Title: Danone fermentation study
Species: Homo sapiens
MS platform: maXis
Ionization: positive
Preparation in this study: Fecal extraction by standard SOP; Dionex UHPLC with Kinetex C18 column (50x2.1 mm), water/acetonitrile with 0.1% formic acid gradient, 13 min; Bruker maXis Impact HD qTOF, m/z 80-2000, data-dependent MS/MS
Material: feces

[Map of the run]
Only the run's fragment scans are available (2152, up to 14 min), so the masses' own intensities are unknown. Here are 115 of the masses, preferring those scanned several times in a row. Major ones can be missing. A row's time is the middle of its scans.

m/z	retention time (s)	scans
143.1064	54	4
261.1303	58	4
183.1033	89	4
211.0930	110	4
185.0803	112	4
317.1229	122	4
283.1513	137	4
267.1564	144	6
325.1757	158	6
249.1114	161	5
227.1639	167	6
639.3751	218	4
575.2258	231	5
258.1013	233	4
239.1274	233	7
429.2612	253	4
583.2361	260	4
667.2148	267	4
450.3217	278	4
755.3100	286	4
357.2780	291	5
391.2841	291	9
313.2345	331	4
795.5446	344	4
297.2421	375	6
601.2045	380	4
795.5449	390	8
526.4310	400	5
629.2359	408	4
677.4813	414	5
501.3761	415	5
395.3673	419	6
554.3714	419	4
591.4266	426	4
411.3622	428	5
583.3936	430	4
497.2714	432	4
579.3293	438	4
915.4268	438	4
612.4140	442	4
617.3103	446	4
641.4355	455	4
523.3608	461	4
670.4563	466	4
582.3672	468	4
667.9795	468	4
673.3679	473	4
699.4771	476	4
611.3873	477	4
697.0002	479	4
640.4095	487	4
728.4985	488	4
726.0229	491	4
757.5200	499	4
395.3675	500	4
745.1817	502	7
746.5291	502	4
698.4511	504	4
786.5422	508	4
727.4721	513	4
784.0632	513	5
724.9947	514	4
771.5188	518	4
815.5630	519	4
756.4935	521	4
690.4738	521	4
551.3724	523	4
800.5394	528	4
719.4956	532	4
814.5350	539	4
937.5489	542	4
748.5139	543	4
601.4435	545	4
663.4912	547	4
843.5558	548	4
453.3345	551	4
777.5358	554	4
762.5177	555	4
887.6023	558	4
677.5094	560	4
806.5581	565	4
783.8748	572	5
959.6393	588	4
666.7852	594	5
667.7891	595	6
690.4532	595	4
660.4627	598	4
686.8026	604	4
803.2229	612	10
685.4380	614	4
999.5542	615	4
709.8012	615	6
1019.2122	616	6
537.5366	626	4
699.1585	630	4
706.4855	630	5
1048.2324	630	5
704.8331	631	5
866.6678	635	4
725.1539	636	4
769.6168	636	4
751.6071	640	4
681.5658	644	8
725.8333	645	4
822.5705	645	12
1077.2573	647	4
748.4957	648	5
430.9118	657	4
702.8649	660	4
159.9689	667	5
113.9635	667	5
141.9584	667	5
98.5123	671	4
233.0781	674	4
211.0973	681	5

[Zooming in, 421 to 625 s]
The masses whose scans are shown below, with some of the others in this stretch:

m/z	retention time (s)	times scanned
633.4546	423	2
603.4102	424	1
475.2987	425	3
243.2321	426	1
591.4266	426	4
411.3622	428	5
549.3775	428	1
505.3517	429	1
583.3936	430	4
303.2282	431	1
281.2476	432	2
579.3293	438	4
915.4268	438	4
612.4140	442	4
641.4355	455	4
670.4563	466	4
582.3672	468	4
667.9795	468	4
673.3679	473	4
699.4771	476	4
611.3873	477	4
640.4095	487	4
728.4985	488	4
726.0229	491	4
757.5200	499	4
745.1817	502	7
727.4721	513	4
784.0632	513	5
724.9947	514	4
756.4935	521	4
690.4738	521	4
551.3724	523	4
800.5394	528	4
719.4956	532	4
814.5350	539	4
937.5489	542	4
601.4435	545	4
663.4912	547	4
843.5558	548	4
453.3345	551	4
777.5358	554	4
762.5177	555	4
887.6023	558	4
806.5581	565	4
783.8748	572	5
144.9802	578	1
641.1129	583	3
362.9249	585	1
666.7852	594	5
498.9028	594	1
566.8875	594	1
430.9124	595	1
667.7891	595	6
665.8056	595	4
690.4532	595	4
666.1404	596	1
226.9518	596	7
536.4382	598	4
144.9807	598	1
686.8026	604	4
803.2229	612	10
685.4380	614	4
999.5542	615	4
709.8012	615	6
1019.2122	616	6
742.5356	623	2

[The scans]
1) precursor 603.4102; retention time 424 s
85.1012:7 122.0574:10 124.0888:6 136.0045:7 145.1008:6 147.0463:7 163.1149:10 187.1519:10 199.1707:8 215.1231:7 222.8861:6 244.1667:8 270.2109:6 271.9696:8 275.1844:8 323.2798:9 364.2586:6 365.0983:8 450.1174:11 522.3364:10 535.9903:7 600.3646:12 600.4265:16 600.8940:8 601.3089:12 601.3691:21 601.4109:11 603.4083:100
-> Low-mass fragments fit 145.1008 C11H13+, 85.1012 C6H13+. Formula: undetermined. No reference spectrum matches.

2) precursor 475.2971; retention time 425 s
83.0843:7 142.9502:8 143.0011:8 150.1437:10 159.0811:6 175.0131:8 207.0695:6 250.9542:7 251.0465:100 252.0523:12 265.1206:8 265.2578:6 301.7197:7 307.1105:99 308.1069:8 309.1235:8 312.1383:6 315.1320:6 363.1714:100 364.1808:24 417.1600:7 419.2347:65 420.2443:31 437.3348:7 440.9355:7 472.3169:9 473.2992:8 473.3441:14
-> C28H44O4P+; most likely C28H43O4P as [M+H]+. No structure assigned. Estimated probability 0.86.
Peak assignments: 159.0811 = C11H11O+; 251.0465 = C12H12O4P+; 307.1105 = C16H20O4P+; 309.1235 = C16H22O4P+; 363.1714 = C20H28O4P+; 364.1808 = C20H29O4P+•; 419.2347 = C24H36O4P+ (C4H8 lost)

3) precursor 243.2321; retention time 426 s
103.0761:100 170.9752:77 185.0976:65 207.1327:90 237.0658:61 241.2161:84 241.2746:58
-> C15H31O2+; most likely C15H30O2 as [M+H]+. No structure assigned.

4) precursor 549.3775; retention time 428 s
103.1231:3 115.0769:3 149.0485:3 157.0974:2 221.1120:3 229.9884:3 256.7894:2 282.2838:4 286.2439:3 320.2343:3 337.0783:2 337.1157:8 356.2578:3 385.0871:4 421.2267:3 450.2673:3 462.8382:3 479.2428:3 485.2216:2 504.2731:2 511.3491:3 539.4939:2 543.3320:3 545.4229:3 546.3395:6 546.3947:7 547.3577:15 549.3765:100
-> Tentative composition C32H53O7+. A better scan would help confirm this.

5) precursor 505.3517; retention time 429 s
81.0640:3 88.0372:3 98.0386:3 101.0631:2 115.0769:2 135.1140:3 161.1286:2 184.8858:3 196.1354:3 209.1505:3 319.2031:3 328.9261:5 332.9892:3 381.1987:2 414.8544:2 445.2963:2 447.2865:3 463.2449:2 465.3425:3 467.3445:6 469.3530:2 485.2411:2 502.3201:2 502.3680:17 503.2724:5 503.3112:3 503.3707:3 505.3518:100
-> Tentative composition C30H49O6+. A better scan would help confirm this.

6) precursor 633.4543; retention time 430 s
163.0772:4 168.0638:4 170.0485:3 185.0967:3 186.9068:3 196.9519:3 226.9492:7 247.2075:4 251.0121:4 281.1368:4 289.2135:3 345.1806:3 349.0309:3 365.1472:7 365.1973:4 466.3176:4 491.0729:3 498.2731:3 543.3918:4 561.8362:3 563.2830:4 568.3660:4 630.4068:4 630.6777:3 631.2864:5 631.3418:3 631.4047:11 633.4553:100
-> Tentative composition C32H66NaO10+. This ion alone may not settle the call.

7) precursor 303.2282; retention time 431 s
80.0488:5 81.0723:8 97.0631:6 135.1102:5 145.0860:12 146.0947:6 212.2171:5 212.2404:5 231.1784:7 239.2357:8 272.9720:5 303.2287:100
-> Tentative composition C18H32NaO2+. A better scan would help confirm this.

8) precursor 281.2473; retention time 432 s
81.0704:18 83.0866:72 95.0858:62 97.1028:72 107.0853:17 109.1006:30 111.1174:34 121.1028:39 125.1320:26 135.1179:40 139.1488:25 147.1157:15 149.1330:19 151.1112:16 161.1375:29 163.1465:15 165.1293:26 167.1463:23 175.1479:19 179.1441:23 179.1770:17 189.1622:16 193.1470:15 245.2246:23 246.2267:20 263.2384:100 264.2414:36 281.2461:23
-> Composition C18H33O2+; not identified further. A better scan would help confirm this.

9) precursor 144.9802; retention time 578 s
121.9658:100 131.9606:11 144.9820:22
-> Likely inorganic or metal-containing ion. Estimated probability 0.80.

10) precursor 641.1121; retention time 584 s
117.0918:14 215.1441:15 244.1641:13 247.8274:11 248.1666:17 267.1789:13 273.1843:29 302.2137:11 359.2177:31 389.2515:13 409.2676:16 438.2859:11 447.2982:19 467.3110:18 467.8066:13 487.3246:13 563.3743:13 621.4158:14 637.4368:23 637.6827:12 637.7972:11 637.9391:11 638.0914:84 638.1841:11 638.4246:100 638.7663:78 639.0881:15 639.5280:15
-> Tentative composition C30H25O16+. A better scan would help confirm this. Some main peaks are unassigned, so the spectrum may be mixed.

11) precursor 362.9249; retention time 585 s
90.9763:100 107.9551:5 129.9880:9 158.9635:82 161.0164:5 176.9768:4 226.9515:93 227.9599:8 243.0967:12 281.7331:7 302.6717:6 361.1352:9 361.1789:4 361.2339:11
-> Likely salt cluster ion. Estimated probability 0.80.

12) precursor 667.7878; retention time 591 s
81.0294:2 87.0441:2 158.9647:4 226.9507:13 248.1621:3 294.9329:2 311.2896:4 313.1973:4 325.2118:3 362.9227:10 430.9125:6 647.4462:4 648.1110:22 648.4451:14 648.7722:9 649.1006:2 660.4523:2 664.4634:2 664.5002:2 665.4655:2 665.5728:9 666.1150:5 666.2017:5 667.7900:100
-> Likely inorganic or metal-containing ion. A better scan would help confirm this. Estimated probability 0.74.

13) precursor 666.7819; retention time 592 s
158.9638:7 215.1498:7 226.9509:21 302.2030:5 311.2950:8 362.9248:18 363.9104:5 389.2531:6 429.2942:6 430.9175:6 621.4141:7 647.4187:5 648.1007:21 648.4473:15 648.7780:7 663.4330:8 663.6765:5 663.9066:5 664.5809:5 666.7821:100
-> Likely inorganic or metal-containing ion. A better scan would help confirm this. Estimated probability 0.78.

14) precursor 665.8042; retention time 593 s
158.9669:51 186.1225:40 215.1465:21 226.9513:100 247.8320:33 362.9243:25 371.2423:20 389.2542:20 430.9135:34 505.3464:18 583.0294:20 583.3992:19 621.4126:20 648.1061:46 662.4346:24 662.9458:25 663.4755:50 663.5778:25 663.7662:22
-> Likely inorganic or metal-containing ion. A better scan would help confirm this. Estimated probability 0.76.

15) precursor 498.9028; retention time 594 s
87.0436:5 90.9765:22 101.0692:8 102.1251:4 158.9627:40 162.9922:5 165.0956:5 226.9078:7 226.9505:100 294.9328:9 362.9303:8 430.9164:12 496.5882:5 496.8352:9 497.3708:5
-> Likely salt cluster ion. Estimated probability 0.80.

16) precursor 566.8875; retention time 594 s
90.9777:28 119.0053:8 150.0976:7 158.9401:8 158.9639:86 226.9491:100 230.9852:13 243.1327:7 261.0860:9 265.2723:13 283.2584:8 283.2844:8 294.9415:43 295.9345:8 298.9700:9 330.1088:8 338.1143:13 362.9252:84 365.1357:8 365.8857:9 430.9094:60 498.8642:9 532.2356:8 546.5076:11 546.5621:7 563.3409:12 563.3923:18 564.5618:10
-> Likely salt cluster ion. Estimated probability 0.80.

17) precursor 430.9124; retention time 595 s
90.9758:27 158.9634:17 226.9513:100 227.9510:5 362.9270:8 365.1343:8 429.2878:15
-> Likely salt cluster ion. Estimated probability 0.80.

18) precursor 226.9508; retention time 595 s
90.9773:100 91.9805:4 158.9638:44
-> Likely salt cluster ion. Estimated probability 0.80.

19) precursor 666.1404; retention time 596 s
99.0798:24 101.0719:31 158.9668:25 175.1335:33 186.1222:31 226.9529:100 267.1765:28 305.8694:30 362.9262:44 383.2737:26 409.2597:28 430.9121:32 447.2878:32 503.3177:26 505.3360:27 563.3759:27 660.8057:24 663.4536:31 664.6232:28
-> Likely inorganic or metal-containing ion. A better scan would help confirm this. Estimated probability 0.78.

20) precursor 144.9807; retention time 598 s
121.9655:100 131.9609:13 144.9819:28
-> Likely inorganic or metal-containing ion. Estimated probability 0.80.

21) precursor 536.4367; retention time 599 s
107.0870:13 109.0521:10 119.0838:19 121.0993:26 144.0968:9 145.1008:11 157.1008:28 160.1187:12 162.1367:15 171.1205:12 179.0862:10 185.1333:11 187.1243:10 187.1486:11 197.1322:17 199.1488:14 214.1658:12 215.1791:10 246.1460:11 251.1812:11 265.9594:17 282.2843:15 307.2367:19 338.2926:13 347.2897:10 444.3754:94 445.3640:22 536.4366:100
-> Low-mass fragments fit 157.1008 C12H13+, 145.1008 C11H13+. Formula: undetermined. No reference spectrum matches.

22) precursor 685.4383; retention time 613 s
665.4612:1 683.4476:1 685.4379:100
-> Composition C42H63NaO4P+; not identified further. This ion alone may not settle the call.

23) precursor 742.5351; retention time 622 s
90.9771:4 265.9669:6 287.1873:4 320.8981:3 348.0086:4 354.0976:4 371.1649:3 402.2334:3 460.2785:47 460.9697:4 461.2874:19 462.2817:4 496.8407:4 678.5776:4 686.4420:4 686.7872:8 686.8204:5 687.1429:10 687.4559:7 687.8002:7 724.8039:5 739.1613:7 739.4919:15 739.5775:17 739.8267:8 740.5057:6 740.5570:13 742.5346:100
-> Tentative composition C39H78NNaO8P+.

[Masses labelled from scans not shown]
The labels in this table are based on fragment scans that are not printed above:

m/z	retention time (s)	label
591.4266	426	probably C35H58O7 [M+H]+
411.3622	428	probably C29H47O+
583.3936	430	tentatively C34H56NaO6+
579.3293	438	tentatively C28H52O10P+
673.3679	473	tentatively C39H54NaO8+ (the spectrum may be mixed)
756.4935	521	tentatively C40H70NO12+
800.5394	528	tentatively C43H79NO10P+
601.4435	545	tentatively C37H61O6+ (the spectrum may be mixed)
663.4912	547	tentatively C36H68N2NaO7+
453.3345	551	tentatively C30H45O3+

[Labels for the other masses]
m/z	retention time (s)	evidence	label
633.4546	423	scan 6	tentatively C32H66NaO10+, in a PEG-type series, so probably a contaminant
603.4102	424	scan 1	unlabelled
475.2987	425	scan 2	probably C28H43O4P [M+H]+
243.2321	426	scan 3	probably C15H30O2 [M+H]+
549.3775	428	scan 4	tentatively C32H53O7+
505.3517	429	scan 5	tentatively C30H49O6+
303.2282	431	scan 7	tentatively C18H32NaO2+
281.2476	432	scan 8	probably C18H33O2+
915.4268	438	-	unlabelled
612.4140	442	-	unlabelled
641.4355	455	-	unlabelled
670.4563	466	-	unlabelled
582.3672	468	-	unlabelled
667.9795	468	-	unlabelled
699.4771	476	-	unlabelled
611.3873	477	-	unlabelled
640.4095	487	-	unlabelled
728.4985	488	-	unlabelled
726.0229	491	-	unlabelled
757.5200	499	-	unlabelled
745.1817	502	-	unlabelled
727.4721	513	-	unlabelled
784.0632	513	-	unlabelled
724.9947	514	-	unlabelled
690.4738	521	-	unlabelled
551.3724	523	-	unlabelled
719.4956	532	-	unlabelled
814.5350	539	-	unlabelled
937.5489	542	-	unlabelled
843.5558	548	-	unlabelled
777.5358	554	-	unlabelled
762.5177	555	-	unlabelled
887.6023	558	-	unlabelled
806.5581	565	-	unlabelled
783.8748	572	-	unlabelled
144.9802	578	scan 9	probably an inorganic or metal-containing ion
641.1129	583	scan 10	tentatively C30H25O16+ (the spectrum may be mixed)
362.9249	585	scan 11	probably a salt cluster ion
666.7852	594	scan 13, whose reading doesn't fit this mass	unlabelled
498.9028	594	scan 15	probably a salt cluster ion
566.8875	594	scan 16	probably a salt cluster ion
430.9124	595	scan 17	probably a salt cluster ion
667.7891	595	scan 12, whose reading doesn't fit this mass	unlabelled
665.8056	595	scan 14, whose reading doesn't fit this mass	unlabelled
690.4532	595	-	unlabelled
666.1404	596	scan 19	probably an inorganic or metal-containing ion
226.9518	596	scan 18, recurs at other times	probably a salt cluster ion (perhaps background, or a peak's tail)
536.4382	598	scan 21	unlabelled
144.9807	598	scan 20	probably an inorganic or metal-containing ion
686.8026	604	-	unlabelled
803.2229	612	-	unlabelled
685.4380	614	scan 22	probably C42H63NaO4P+
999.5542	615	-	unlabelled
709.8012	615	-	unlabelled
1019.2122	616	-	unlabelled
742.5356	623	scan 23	tentatively C39H78NNaO8P+